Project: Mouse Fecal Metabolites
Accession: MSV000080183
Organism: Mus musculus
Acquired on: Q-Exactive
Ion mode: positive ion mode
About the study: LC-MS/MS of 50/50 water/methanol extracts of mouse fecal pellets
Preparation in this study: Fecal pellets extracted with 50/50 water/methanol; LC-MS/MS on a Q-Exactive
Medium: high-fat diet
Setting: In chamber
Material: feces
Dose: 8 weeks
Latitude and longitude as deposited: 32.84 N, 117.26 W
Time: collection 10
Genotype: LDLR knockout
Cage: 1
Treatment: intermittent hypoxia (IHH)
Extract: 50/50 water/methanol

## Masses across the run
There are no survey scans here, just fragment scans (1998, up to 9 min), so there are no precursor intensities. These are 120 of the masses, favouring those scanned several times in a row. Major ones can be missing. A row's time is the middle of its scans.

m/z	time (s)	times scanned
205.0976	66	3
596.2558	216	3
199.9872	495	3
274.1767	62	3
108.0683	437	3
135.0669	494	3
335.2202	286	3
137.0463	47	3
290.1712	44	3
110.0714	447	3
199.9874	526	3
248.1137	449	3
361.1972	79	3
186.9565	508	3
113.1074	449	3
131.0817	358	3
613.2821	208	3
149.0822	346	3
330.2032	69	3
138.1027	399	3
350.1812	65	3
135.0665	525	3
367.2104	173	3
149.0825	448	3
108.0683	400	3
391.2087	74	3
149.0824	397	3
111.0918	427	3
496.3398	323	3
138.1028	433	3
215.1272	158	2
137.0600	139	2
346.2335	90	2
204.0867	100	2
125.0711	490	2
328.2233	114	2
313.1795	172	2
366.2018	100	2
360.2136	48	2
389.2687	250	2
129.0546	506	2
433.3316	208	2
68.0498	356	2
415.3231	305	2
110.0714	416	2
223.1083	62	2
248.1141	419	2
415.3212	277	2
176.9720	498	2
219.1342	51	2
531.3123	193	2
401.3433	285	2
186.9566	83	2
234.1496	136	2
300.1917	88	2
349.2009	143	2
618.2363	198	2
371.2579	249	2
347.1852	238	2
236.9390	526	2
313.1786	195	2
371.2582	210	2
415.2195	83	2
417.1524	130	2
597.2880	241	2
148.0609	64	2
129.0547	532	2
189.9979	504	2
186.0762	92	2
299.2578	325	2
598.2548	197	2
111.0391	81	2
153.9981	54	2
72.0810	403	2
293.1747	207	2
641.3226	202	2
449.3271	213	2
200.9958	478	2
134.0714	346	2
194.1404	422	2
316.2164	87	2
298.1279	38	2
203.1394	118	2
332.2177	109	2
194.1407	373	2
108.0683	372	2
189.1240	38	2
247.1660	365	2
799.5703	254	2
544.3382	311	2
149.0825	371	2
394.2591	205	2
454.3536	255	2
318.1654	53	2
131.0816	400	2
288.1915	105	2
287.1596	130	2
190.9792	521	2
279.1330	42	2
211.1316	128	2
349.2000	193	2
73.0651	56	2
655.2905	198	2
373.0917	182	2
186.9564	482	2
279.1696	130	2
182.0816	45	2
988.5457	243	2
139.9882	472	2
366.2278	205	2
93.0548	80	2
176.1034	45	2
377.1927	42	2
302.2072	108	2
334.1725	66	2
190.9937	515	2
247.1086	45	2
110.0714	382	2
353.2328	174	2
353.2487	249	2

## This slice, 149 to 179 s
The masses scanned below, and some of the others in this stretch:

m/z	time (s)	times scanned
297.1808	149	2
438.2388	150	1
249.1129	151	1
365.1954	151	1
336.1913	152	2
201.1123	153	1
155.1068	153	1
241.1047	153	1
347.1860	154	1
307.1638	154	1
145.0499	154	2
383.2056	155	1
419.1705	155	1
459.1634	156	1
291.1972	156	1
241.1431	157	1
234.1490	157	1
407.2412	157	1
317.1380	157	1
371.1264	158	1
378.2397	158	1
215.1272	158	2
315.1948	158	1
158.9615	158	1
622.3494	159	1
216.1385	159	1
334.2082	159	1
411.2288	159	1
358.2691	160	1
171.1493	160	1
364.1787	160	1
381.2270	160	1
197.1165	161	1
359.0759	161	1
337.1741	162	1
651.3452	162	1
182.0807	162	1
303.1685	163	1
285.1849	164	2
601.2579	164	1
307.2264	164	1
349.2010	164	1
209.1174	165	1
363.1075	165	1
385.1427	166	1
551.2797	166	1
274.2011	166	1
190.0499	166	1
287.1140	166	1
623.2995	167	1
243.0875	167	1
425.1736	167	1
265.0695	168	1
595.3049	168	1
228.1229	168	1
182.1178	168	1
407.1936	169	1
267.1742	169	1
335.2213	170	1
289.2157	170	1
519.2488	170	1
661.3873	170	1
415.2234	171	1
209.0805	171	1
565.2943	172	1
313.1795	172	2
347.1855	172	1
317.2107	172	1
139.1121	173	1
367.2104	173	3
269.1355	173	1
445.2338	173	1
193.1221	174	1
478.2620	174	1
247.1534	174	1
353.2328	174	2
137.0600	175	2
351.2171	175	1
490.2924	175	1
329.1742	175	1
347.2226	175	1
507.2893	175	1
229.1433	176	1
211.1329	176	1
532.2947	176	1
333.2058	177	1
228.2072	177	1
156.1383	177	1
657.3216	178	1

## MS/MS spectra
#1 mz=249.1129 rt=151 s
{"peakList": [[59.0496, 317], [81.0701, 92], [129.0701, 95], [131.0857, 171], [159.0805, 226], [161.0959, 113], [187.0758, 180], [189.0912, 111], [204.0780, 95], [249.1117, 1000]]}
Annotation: Formula only (level 4): ion C14H17O4+; adduct uncertain.
Peaks:
  59.0496 C3H7O+ loss of C11H10O3
  81.0701 C6H9+ loss of C8H8O4
  129.0701 C10H9+ loss of C4H8O4
  131.0857 C10H11+ loss of C4H6O4
  159.0805 C11H11O+ loss of C3H6O3
  161.0959 C11H13O+ loss of C3H4O3
  187.0758 C12H11O2+ loss of C2H6O2
  189.0912 C12H13O2+ loss of C2H4O2
  204.0780 C12H12O3+•
  249.1117 C14H17O4+ precursor

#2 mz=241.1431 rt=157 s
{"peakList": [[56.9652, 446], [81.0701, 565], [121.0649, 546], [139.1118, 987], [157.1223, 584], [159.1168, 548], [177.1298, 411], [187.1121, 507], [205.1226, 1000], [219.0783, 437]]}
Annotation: C13H21O4+ fits the precursor's mass; [M+H]+ of C13H20O4. Structure not assigned.
Peaks:
  81.0701 C6H9+ loss of C7H12O4
  121.0649 C8H9O+ loss of C5H12O3
  139.1118 C9H15O+ loss of C4H6O3
  157.1223 C9H17O2+ loss of C4H4O2
  159.1168 C12H15+
  187.1121 C13H15O+ loss of 3 H2O
  205.1226 C13H17O2+ loss of 2 H2O

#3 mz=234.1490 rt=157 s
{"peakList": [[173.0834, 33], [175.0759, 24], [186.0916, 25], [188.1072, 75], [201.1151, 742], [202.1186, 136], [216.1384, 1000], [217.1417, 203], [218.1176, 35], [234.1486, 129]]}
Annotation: The ion is C14H20NO2+. Estimated probability 1.00. Class: Indoles and derivatives.
Peaks:
  188.1072 C12H14NO+ loss of C2H6O
  201.1151 C13H15NO+•
  216.1384 C14H18NO+ loss of H2O
  234.1486 C14H20NO2+ precursor

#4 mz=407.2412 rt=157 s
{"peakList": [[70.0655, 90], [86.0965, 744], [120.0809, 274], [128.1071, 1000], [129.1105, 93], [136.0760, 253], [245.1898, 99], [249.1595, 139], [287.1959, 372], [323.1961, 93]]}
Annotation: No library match. No formula scored well. Small ions: 120.0809 C8H10N+, 86.0965 C5H12N+, 70.0655 C4H8N+.

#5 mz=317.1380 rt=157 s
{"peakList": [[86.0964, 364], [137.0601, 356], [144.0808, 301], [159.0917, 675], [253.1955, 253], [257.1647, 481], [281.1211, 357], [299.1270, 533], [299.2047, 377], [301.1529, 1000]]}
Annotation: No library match. No formula scored well. Losses from the precursor: H2O to 299.1270. Small ions: 159.0917 C10H11N2+, 144.0808 C10H10N+, 86.0964 C5H12N+.

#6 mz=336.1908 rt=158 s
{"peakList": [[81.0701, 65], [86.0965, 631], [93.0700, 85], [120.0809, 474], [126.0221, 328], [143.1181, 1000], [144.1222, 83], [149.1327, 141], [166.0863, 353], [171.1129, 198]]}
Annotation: [M+H]+ of C17H25N3O4; a weak lead is Gly-Leu-Phe, CC(C)CC(NC(=O)CN)C(=O)NC(Cc1ccccc1)C(=O)O or something close to it. Estimated probability 0.51.
Peaks:
  81.0701 C6H9+
  86.0965 C5H12N+
  93.0700 C7H9+
  120.0809 C8H10N+
  143.1181 C7H15N2O+ loss of C10H11NO3
  149.1327 C11H17+ loss of C6H9N3O4
  166.0863 C9H12NO2+ loss of C8H14N2O2
  171.1129 C8H15N2O2+ loss of C9H11NO2
Candidates for C17H25N3O4 [M+H]+, with the chance of each:
  0.12 Gly-Leu-Phe, CC(C)CC(NC(=O)CN)C(=O)NC(Cc1ccccc1)C(=O)O
  0.04 Gly-Ile-Phe, CCC(C)C(NC(=O)CN)C(=O)NC(Cc1ccccc1)C(=O)O
  0.84 other

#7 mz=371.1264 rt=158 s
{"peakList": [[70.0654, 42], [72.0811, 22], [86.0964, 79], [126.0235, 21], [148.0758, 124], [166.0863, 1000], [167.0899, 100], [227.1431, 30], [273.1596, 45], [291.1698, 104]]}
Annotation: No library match. Candidate ion formulas, none certain: C16H23N2O6S+, score 0.16. Losses from the precursor: SO3 to 291.1698. Small ions: 86.0964 C5H12N+.

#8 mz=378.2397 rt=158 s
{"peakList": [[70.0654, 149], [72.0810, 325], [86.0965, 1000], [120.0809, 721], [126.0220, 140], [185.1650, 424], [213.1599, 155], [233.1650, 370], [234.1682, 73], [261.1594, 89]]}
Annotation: C20H32N3O4+; most likely C20H31N3O4 as [M+H]+. No structure assigned. Estimated probability 0.98.
Peaks:
  70.0654 C4H8N+
  72.0810 C4H10N+
  86.0965 C5H12N+
  120.0809 C8H10N+
  185.1650 C10H21N2O+ loss of C10H11NO3
  213.1599 C11H21N2O2+ loss of C9H11NO2
  233.1650 C14H21N2O+ loss of C6H11NO3
  261.1594 C15H21N2O2+ loss of C5H11NO2
Candidates for C20H31N3O4 [M+H]+, with the chance of each:
  0.23 Ile-Phe-Val, CCC(C)C(N)C(=O)NC(Cc1ccccc1)C(=O)NC(C(=O)O)C(C)C
  0.05 Leu-Phe-Val, CC(C)CC(N)C(=O)NC(Cc1ccccc1)C(=O)NC(C(=O)O)C(C)C
  0.04 Leu-Val-Phe, CC(C)CC(N)C(=O)NC(C(=O)NC(Cc1ccccc1)C(=O)O)C(C)C
  0.68 other

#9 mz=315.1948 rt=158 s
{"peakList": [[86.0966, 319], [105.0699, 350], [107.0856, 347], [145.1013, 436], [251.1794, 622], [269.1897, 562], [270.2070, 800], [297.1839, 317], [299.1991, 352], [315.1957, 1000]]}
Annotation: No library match. No formula scored well. Losses from the precursor: H2O to 297.1839, CH2O2 to 269.1897, CH2O2 + H2O to 251.1794. Small ions: 145.1013 C11H13+, 107.0856 C8H11+, 105.0699 C8H9+, 86.0966 C5H12N+.

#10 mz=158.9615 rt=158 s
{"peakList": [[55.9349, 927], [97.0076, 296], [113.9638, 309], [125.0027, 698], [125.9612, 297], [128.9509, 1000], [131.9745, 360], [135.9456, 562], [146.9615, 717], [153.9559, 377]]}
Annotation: Likely salt cluster ion. Estimated probability 0.80.

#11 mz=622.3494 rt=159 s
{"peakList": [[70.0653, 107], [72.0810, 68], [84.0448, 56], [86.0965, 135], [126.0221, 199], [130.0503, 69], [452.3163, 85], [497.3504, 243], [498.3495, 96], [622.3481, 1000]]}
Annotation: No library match. No formula scored well. Small ions: 130.0503 C5H8NO3+, 86.0965 C5H12N+, 84.0448 C4H6NO+, 72.0810 C4H10N+, 70.0653 C4H8N+.

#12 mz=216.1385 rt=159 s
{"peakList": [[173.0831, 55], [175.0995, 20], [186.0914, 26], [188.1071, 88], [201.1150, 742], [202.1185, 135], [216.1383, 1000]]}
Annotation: The ion is C14H18NO+. Estimated probability 1.00.
Peaks:
  188.1071 C12H14NO+ loss of C2H4
  201.1150 C13H15NO+•
  216.1383 C14H18NO+ precursor

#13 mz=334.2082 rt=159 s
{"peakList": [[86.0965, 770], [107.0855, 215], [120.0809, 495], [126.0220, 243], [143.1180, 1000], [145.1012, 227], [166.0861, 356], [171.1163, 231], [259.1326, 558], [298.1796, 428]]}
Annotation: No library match. No formula scored well. Small ions: 120.0809 C8H10N+, 107.0855 C8H11+, 86.0965 C5H12N+.

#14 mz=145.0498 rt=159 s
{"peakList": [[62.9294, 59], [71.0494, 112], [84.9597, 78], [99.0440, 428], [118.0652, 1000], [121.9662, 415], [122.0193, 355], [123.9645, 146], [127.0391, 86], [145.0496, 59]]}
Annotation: The ion is C6H9O4+. Some main peaks are unassigned, so the spectrum may be mixed.

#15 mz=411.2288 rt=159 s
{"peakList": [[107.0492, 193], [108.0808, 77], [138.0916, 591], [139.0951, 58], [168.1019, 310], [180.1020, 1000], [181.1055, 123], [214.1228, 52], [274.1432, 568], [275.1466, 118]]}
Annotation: C24H31N2O4+; most likely C24H30N2O4 as [M+H]+. No structure assigned. Estimated probability 0.87.
Peaks:
  107.0492 C7H7O+
  108.0808 C7H10N+
  138.0916 C8H12NO+
  168.1019 C9H14NO2+
  180.1020 C10H14NO2+
  214.1228 C14H16NO+ loss of C10H15NO3
  274.1432 C16H20NO3+ loss of C8H11NO

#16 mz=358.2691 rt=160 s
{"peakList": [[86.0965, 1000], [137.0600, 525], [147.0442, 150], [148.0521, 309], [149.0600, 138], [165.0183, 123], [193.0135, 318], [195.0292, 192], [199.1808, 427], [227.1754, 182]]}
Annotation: C18H36N3O4+; most likely C18H35N3O4 as [M+H]+. No structure assigned. Estimated probability 0.94.
Peaks:
  86.0965 C5H12N+
  137.0600 C8H9O2+
  147.0442 C9H7O2+
  148.0521 C9H8O2+•
  149.0600 C9H9O2+
  165.0183 C8H5O4+
  199.1808 C11H23N2O+ loss of C7H13NO3
  227.1754 C12H23N2O2+ loss of C6H13NO2
Candidates for C18H35N3O4 [M+H]+, with the chance of each:
  0.12 Leu-leu-leu, CC(C)CC(N)C(=O)NC(CC(C)C)C(=O)NC(CC(C)C)C(=O)O
  0.05 Leu-Leu-Ile, CCC(C)C(NC(=O)C(CC(C)C)NC(=O)C(N)CC(C)C)C(=O)O
  0.04 Ile-Ile-Ile, CCC(C)C(N)C(=O)NC(C(=O)NC(C(=O)O)C(C)CC)C(C)CC
  0.04 Leu-Ile-Leu, CCC(C)C(NC(=O)C(N)CC(C)C)C(=O)NC(CC(C)C)C(=O)O
  0.03 Ile-Ile-Leu, CCC(C)C(N)C(=O)NC(C(=O)NC(CC(C)C)C(=O)O)C(C)CC
  0.72 other

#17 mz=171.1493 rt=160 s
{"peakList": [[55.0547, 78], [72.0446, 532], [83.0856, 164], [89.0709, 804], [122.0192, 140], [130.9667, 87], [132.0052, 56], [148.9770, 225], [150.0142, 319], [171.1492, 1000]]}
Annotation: Tentatively 3-Cyclohexyl-1,1-dimethylurea, CN(C)C(=O)NC1CCCCC1 (C9H18N2O, [M+H]+). Estimated probability 0.62.
Peaks:
  55.0547 C4H7+ loss of C5H12N2O
  72.0446 C3H6NO+ loss of C6H13N
  83.0856 C6H11+ loss of C3H8N2O
  89.0709 C3H9N2O+ loss of C6H10
  171.1492 C9H19N2O+ precursor
Candidates for C9H18N2O [M+H]+, with the chance of each:
  0.62 3-Cyclohexyl-1,1-dimethylurea, CN(C)C(=O)NC1CCCCC1
  0.38 other

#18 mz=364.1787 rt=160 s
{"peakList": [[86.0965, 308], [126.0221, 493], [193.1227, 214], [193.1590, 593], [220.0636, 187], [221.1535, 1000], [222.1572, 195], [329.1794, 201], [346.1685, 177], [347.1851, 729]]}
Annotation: A weak lead: FA 14:2;O2 amide of taurine, C16H29NO6S, [M+H]+. A better scan would help confirm this. Estimated probability 0.63.
Peaks:
  86.0965 C5H12N+
  126.0221 C2H8NO3S+
  193.1227 C12H17O2+
  193.1590 C13H21O+ loss of C3H9NO5S
  220.0636 C8H14NO4S+ loss of C8H16O2
  221.1535 C14H21O2+
  346.1685 C16H28NO5S+ loss of H2O

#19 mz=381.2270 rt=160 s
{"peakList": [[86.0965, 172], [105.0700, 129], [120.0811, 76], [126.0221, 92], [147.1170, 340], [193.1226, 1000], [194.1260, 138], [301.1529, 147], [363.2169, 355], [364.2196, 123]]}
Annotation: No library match. No formula scored well. Losses from the precursor: H2O to 363.2169. Small ions: 147.1170 C11H15+, 120.0811 C8H10N+, 105.0700 C8H9+, 86.0965 C5H12N+.

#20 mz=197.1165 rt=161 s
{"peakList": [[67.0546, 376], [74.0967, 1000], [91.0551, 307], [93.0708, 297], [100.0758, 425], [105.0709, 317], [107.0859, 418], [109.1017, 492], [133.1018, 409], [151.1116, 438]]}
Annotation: The ion is C11H17O3+. Estimated probability 0.99.
Peaks:
  67.0546 C5H7+ loss of C6H10O3
  91.0551 C7H7+ loss of C4H10O3
  93.0708 C7H9+ loss of C4H8O3
  105.0709 C8H9+ loss of C3H8O3
  107.0859 C8H11+ loss of C3H6O3
  109.1017 C8H13+ loss of C3H4O3
  133.1018 C10H13+ loss of CH2O2 + H2O
  151.1116 C10H15O+ loss of CH2O2
Candidates for C11H16O3 [M+H]+, with the chance of each:
  0.26 Loliolide, CC1(C)CC(O)CC2(C)OC(=O)C=C12
  0.04 CC1(C)CC(C(=O)O)C2C(=O)CCC21
  0.70 other

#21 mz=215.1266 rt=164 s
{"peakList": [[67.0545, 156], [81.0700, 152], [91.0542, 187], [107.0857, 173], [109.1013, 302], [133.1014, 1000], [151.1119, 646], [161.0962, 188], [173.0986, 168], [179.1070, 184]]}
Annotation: A weak lead: FA 11:2;O2, C11H18O4, [M+H]+. Estimated probability 0.65.
Peaks:
  67.0545 C5H7+ loss of C6H12O4
  81.0700 C6H9+ loss of C5H10O4
  91.0542 C7H7+
  107.0857 C8H11+ loss of C3H8O4
  109.1013 C8H13+ loss of C3H6O4
  133.1014 C10H13+
  151.1119 C10H15O+ loss of CH2O2 + H2O
  161.0962 C11H13O+ loss of 3 H2O
  179.1070 C11H15O2+ loss of 2 H2O

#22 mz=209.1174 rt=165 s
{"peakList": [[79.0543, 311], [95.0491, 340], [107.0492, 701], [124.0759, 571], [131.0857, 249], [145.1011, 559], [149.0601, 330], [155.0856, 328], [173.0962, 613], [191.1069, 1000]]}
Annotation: Formula only (level 4): ion C12H17O3+; adduct uncertain.
Peaks:
  79.0543 C6H7+ loss of C6H10O3
  95.0491 C6H7O+ loss of C6H10O2
  107.0492 C7H7O+ loss of C5H10O2
  131.0857 C10H11+ loss of C2H6O3
  145.1011 C11H13+ loss of CH2O2 + H2O
  149.0601 C9H9O2+ loss of C3H8O
  155.0856 C12H11+ loss of 3 H2O
  173.0962 C12H13O+ loss of 2 H2O
  191.1069 C12H15O2+ loss of H2O

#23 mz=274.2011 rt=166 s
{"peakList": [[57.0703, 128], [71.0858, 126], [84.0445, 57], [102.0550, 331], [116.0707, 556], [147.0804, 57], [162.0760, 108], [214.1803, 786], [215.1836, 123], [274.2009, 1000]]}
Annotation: C14H28NO4+; most likely C14H27NO4 as [M+H]+. No structure assigned. Estimated probability 0.89. Class: Carboxylic acids and derivatives.
Peaks:
  57.0703 C4H9+
  71.0858 C5H11+
  84.0445 C4H6NO+ loss of C10H22O3
  102.0550 C4H8NO2+ loss of C10H20O2
  116.0707 C5H10NO2+ loss of C9H18O2
  147.0804 C10H11O+
  162.0760 C6H12NO4+ loss of C8H16
  214.1803 C12H24NO2+ loss of C2H4O2
  274.2009 C14H28NO4+ precursor

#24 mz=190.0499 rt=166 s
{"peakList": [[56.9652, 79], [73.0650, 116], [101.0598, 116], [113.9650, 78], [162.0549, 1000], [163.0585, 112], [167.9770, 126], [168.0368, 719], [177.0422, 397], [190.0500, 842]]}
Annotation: C10H8NO3+; most likely C10H7NO3 as [M+H]+. No structure assigned. Estimated probability 0.97.
Peaks:
  162.0549 C9H8NO2+ loss of CO
  177.0422 C9H7NO3+•
  190.0500 C10H8NO3+ precursor
Candidates for C10H7NO3 [M+H]+, with the chance of each:
  0.49 Kynurenic acid, O=C(O)c1cc(=O)c2ccccc2[nH]1
  0.11 8-hydroxy-2-quinolinecarboxylic acid, O=C(O)c1ccc2cccc(O)c2n1
  0.03 7-hydroxyquinoline-2-carboxylic acid, O=C(O)c1ccc2ccc(O)cc2n1
  0.37 other

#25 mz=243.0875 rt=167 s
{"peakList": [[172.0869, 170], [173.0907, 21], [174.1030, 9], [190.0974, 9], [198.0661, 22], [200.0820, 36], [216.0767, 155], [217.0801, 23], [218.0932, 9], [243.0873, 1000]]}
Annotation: Neutral formula C12H10N4O2 ([M+H]+); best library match lumichrome, SMILES Cc1cc2nc3nc(O)nc(O)c3nc2cc1C. Class: Organoheterocyclic compounds > Pteridines and derivatives.
Peaks:
  172.0869 C10H10N3+ loss of C2HNO2
  198.0661 C11H8N3O+ loss of CH3NO
  200.0820 C11H10N3O+ loss of HNCO
  216.0767 C11H10N3O2+ loss of HCN
  243.0873 C12H11N4O2+ precursor

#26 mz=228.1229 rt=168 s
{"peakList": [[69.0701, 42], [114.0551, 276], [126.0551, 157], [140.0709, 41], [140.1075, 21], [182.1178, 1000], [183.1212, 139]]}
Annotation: C11H18NO4+; most likely C11H17NO4 as [M+H]+. No structure assigned. Estimated probability 0.99. Class: Carboxylic acids and derivatives.
Peaks:
  69.0701 C5H9+ loss of C6H9NO4
  114.0551 C5H8NO2+ loss of C6H10O2
  126.0551 C6H8NO2+ loss of C5H10O2
  140.0709 C7H10NO2+ loss of C4H8O2
  182.1178 C10H16NO2+ loss of CH2O2
Candidates for C11H17NO4 [M+H]+, with the chance of each:
  0.15 2-(2,6-dioxopiperidin-1-yl)-4-methylpentanoic acid, CC(C)CC(C(=O)O)N1C(=O)CCCC1=O
  0.14 2-(2,6-dioxopiperidin-1-yl)-3-methylpentanoic acid, CCC(C)C(C(=O)O)N1C(=O)CCCC1=O
  0.08 2-(2,6-dioxopiperidin-1-yl)hexanoic acid, CCCCC(C(=O)O)N1C(=O)CCCC1=O
  0.63 other

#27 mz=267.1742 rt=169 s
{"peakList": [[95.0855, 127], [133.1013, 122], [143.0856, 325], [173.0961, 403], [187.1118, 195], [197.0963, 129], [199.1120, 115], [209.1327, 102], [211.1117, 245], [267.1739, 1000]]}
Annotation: The ion is C19H23O+. Estimated probability 0.99.
Peaks:
  95.0855 C7H11+ loss of C12H12O
  133.1013 C10H13+ loss of C9H10O
  143.0856 C11H11+ loss of C8H12O
  173.0961 C12H13O+ loss of C7H10
  187.1118 C13H15O+ loss of C6H8
  197.0963 C14H13O+ loss of C5H10
  199.1120 C14H15O+ loss of C5H8
  209.1327 C16H17+ loss of C3H6O
  211.1117 C15H15O+ loss of C4H8
  267.1739 C19H23O+ precursor

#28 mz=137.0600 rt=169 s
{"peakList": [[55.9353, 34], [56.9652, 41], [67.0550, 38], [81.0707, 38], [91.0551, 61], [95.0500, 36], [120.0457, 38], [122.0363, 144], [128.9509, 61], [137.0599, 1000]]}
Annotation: The ion is C8H9O2+. Estimated probability 0.98.
Peaks:
  67.0550 C5H7+ loss of C3H2O2
  81.0707 C6H9+ loss of C2O2
  91.0551 C7H7+ loss of CH2O2
  95.0500 C6H7O+ loss of C2H2O
  122.0363 C7H6O2+•
  137.0599 C8H9O2+ precursor

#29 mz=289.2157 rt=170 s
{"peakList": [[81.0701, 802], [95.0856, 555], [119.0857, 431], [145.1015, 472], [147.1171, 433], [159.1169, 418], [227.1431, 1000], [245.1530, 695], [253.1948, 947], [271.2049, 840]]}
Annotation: Formula C19H28O2 ([M+H]+), rings plus double bonds: 6. No structure assigned.
Peaks:
  81.0701 C6H9+
  95.0856 C7H11+ loss of C12H18O2
  119.0857 C9H11+ loss of C10H18O2
  145.1015 C11H13+ loss of C8H16O2
  147.1171 C11H15+ loss of C8H14O2
  159.1169 C12H15+ loss of C7H14O2
  227.1431 C16H19O+
  245.1530 C16H21O2+ loss of C3H8
  253.1948 C19H25+ loss of 2 H2O
  271.2049 C19H27O+ loss of H2O

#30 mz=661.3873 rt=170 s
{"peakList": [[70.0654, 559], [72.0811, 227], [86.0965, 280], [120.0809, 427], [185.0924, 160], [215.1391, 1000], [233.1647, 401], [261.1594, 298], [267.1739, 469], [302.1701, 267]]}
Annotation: C33H53N6O8+; most likely C33H52N6O8 as [M+H]+. No structure assigned. Estimated probability 0.98. Class: Polypeptides.
Peaks:
  70.0654 C4H8N+
  72.0811 C4H10N+
  86.0965 C5H12N+
  120.0809 C8H10N+
  185.0924 C8H13N2O3+
  215.1391 C10H19N2O3+
  233.1647 C14H21N2O+
  261.1594 C15H21N2O2+
  267.1739 C19H23O+
  302.1701 C13H24N3O5+
Candidates for C33H52N6O8 [M+H]+, with the chance of each:
  0.14 CC(C)CC(NC(=O)C(N)Cc1ccccc1)C(=O)NC(C(=O)NC(CO)C(=O)N1CCCC1C(=O)NC(C(=O)O)C(C)C)C(C)C (in silico)
  0.86 other

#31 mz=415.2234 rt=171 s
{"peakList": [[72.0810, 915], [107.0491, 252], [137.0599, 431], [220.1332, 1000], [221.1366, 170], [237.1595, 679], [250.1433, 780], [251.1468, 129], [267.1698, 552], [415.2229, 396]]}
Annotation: C23H31N2O5+; most likely C23H30N2O5 as [M+H]+. No structure assigned. Estimated probability 1.00. Class: Phenols.
Peaks:
  72.0810 C4H10N+
  107.0491 C7H7O+
  137.0599 C8H9O2+
  220.1332 C13H18NO2+ loss of C10H13NO3
  237.1595 C13H21N2O2+ loss of C10H10O3
  250.1433 C14H20NO3+ loss of C9H11NO2
  267.1698 C14H23N2O3+ loss of C9H8O2
  415.2229 C23H31N2O5+ precursor
Candidates for C23H30N2O5 [M+H]+, with the chance of each:
  0.21 COc1cc(CCC(=O)NCCCCNC(=O)CCc2ccc(O)cc2)ccc1O (in silico)
  0.79 other

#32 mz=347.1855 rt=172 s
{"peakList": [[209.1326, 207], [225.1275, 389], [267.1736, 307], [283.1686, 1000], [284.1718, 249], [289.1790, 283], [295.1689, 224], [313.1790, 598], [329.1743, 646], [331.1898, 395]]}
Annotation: The ion is C20H27O5+. Estimated probability 1.00.
Peaks:
  209.1326 C16H17+ loss of C4H10O5
  225.1275 C16H17O+ loss of C4H10O4
  267.1736 C19H23O+ loss of CH4O4
  283.1686 C19H23O2+ loss of CH2O2 + H2O
  289.1790 C18H25O3+ loss of C2H2O2
  329.1743 C20H25O4+ loss of H2O

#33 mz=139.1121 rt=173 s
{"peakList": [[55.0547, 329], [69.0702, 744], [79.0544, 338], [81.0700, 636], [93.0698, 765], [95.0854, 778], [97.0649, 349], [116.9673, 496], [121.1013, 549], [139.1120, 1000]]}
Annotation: The ion is C9H15O+. Estimated probability 1.00.
Peaks:
  55.0547 C4H7+ loss of C5H8O
  69.0702 C5H9+ loss of C4H6O
  79.0544 C6H7+ loss of C3H8O
  81.0700 C6H9+ loss of C3H6O
  93.0698 C7H9+ loss of C2H6O
  95.0854 C7H11+ loss of C2H4O
  97.0649 C6H9O+ loss of C3H6
  121.1013 C9H13+ loss of H2O
  139.1120 C9H15O+ precursor

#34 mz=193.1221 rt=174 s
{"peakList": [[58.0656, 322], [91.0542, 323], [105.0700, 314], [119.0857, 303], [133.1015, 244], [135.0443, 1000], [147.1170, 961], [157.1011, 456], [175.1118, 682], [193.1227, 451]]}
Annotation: The ion is C12H17O2+. May be an in-source fragment. Estimated probability 1.00.
Peaks:
  91.0542 C7H7+ loss of C5H10O2
  105.0700 C8H9+ loss of C4H8O2
  119.0857 C9H11+ loss of C3H6O2
  133.1015 C10H13+ loss of C2H4O2
  135.0443 C8H7O2+ loss of C4H10
  147.1170 C11H15+ loss of CH2O2
  157.1011 C12H13+ loss of 2 H2O
  175.1118 C12H15O+ loss of H2O
  193.1227 C12H17O2+ precursor

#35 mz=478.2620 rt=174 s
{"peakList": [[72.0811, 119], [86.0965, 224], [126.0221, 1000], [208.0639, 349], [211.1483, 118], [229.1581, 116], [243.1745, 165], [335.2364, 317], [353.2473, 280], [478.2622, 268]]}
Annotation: The ion is C26H40NO5S+. Estimated probability 0.99. Class: Steroids and steroid derivatives. May be an in-source fragment.
Peaks:
  72.0811 C4H10N+
  86.0965 C5H12N+
  126.0221 C2H8NO3S+
  208.0639 C7H14NO4S+
  211.1483 C16H19+
  229.1581 C16H21O+
  243.1745 C17H23O+
  335.2364 C24H31O+
  353.2473 C24H33O2+ loss of C2H7NO3S
  478.2622 C26H40NO5S+ precursor

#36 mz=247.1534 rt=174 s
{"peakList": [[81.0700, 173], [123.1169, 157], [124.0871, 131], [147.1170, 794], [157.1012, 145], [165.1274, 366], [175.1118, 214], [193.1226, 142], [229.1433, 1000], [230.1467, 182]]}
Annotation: C12H23O5+; most likely C12H22O5 as [M+H]+. No structure assigned. Estimated probability 0.99.
Peaks:
  81.0700 C6H9+ loss of C6H14O5
  123.1169 C9H15+ loss of C3H8O5
  147.1170 C11H15+
  157.1012 C12H13+
  165.1274 C11H17O+
  175.1118 C12H15O+
  193.1226 C12H17O2+ loss of 3 H2O
  229.1433 C12H21O4+ loss of H2O
Candidates for C12H22O5 [M+H]+, with the chance of each:
  0.43 3-hydroxydodecanedioic acid, O=C(O)CCCCCCCCC(O)CC(=O)O
  0.08 6-hydroxydodecanedioic acid, O=C(O)CCCCCC(O)CCCCC(=O)O
  0.05 5-hydroxydodecanedioic acid, O=C(O)CCCCCCC(O)CCCC(=O)O
  0.44 other

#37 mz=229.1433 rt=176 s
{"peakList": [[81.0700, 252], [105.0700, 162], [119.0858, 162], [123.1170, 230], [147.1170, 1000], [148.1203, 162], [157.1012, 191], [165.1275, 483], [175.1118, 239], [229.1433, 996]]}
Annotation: Comes out with scan 36, and together they fit one molecule, C12H22O5, as [M+H]+ there and [M+H-H2O]+ here. Going by this scan only: Likely the lipid FA 12:2;O2 (C12H20O4, [M+H]+). Estimated probability 0.77.
Peaks:
  81.0700 C6H9+ loss of C6H12O4
  105.0700 C8H9+
  119.0858 C9H11+
  123.1170 C9H15+ loss of C3H6O4
  147.1170 C11H15+
  157.1012 C12H13+
  165.1275 C11H17O+ loss of CH2O2 + H2O
  175.1118 C12H15O+ loss of 3 H2O
  229.1433 C12H21O4+ precursor

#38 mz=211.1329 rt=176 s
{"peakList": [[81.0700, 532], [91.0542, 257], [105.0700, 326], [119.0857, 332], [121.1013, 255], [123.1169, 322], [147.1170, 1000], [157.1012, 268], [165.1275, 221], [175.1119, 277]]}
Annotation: Appears at about the same time as scan 37, and together they fit one molecule, C12H20O4, as [M+H]+ there and [M+H-H2O]+ here. The ion is then C12H19O3+.
Peaks:
  81.0700 C6H9+ loss of C6H10O3
  91.0542 C7H7+ loss of C5H12O3
  105.0700 C8H9+ loss of C4H10O3
  119.0857 C9H11+ loss of C3H8O3
  121.1013 C9H13+ loss of C3H6O3
  123.1169 C9H15+ loss of C3H4O3
  147.1170 C11H15+ loss of CH2O2 + H2O
  157.1012 C12H13+ loss of 3 H2O
  165.1275 C11H17O+ loss of CH2O2
  175.1119 C12H15O+ loss of 2 H2O

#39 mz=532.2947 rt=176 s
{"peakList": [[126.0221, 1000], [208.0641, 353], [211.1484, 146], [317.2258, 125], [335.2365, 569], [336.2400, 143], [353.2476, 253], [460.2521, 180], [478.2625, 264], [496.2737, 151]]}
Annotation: C26H46NO8S+; most likely C26H45NO8S as [M+H]+. No structure assigned. Estimated probability 0.93. Class: Steroids and steroid derivatives.
Peaks:
  126.0221 C2H8NO3S+
  208.0641 C7H14NO4S+
  211.1484 C16H19+
  317.2258 C24H29+
  335.2365 C24H31O+
  353.2476 C24H33O2+
  460.2521 C26H38NO4S+
  478.2625 C26H40NO5S+ loss of 3 H2O
  496.2737 C26H42NO6S+ loss of 2 H2O
Candidates for C26H45NO8S [M+H]+, with the chance of each:
  0.04 CC(CCC(=O)NCCS(=O)(=O)O)C1CCC2(O)C3C(O)CC4CC(O)CC(O)C4(C)C3CCC12C
  0.03 CC(CCC(=O)NCCS(=O)(=O)O)C1CCC2C3C(O)C(O)C4CC(O)CCC4(C)C3CC(O)C12C (in silico)
  0.03 CC(CCC(=O)NCCS(=O)(=O)O)C1C(O)CC2C3C(O)C(O)C4CC(O)CCC4(C)C3CCC21C (in silico)
  0.90 other

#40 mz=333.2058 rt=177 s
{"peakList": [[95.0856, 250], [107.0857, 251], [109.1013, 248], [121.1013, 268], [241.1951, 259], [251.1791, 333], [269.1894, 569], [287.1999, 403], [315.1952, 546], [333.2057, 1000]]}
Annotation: C20H29O4+; most likely C20H28O4 as [M+H]+. No structure assigned. Estimated probability 0.94. Class: Prenol lipids.
Peaks:
  95.0856 C7H11+
  107.0857 C8H11+
  109.1013 C8H13+
  121.1013 C9H13+
  241.1951 C18H25+ loss of C2H4O4
  251.1791 C19H23+
  269.1894 C19H25O+ loss of CH2O2 + H2O
  287.1999 C19H27O2+ loss of CH2O2
  315.1952 C20H27O3+ loss of H2O
  333.2057 C20H29O4+ precursor

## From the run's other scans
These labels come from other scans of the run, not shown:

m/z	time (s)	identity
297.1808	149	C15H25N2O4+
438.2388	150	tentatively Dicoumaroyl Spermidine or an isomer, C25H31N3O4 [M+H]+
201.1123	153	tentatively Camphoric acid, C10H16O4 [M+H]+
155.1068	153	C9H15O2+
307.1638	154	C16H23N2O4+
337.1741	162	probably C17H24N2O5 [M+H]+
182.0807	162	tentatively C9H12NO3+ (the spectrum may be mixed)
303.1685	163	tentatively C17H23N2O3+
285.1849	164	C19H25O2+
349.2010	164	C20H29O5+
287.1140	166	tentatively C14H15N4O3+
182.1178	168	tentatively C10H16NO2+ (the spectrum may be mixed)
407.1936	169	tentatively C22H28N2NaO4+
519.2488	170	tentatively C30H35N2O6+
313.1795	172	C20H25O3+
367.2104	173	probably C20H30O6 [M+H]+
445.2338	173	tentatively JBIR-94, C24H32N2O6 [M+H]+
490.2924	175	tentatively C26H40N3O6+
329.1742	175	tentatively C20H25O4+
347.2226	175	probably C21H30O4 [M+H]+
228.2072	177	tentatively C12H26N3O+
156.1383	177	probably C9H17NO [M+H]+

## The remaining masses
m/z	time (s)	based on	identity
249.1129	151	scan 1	C14H17O4+
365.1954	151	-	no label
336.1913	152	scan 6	tentatively Gly-Leu-Phe or an isomer, C17H25N3O4 [M+H]+
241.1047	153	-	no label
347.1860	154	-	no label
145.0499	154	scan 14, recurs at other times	probably C6H9O4+ (the spectrum may be mixed) (perhaps background, or a peak's tail)
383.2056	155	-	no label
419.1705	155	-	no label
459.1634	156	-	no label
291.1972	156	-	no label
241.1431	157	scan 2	probably C13H20O4 [M+H]+
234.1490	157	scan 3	C14H20NO2+
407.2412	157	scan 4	no label
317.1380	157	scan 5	no label
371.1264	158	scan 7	no label
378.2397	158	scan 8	probably C20H31N3O4 [M+H]+
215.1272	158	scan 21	tentatively FA 11:2;O2, C11H18O4 [M+H]+
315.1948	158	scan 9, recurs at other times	no label (perhaps background, or a peak's tail)
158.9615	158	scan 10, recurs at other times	probably a salt cluster ion (perhaps background, or a peak's tail)
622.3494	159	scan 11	no label
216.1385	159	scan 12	C14H18NO+
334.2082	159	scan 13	no label
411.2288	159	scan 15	probably C24H30N2O4 [M+H]+
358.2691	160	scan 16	probably C18H35N3O4 [M+H]+
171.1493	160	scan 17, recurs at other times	tentatively 3-Cyclohexyl-1,1-dimethylurea, C9H18N2O [M+H]+ (perhaps background, or a peak's tail)
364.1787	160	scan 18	tentatively FA 14:2;O2 amide of taurine, C16H29NO6S [M+H]+
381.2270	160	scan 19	no label
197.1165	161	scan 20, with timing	probably [M+H-H2O]+ of the molecule that gives 215.1272 (tentatively FA 11:2;O2)
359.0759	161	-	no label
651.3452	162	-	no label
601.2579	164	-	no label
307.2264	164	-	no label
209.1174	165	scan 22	C12H17O3+
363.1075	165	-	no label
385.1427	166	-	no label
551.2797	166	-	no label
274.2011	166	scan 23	probably C14H27NO4 [M+H]+
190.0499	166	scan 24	probably C10H7NO3 [M+H]+
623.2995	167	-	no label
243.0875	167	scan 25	putatively lumichrome, C12H10N4O2 [M+H]+
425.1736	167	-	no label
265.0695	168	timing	probably [M+Na]+ of the molecule that gives 243.0875 (putatively lumichrome)
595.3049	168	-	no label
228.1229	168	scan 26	probably C11H17NO4 [M+H]+
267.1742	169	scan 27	C19H23O+
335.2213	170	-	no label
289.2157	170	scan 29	probably C19H28O2 [M+H]+
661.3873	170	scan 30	probably C33H52N6O8 [M+H]+
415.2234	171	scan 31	probably C23H30N2O5 [M+H]+
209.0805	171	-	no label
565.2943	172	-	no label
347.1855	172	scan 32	C20H27O5+
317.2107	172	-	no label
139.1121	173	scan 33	C9H15O+
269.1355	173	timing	probably [M+Na]+ of the molecule that gives 247.1534 (C12H22O5)
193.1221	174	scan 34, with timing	probably [M+H-2H2O]+ of the molecule that gives 229.1433 (likely FA 12:2;O2)
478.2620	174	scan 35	C26H40NO5S+
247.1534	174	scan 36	probably C12H22O5 [M+H]+
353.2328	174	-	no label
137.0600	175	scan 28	C8H9O2+
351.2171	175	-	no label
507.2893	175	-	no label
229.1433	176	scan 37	likely FA 12:2;O2, C12H20O4 [M+H]+
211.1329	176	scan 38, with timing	probably [M+H-H2O]+ of the molecule that gives 229.1433 (likely FA 12:2;O2)
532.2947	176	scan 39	probably C26H45NO8S [M+H]+
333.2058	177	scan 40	probably C20H28O4 [M+H]+
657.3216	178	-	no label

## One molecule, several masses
- At 158 s, 2 masses probably come from one molecule, tentatively FA 11:2;O2 (C11H18O4): 215.1272 [M+H]+ and 197.1165 [M+H-H2O]+.
- At 167 s, 2 masses probably come from one molecule, putatively lumichrome (C12H10N4O2): 243.0875 [M+H]+ and 265.0695 [M+Na]+.
- At 174 s, 2 masses probably come from one molecule, C12H22O5: 247.1534 [M+H]+ and 269.1355 [M+Na]+.
- At 176 s, 3 masses probably come from one molecule, likely FA 12:2;O2 (C12H20O4): 229.1433 [M+H]+, 211.1329 [M+H-H2O]+ and 193.1221 [M+H-2H2O]+.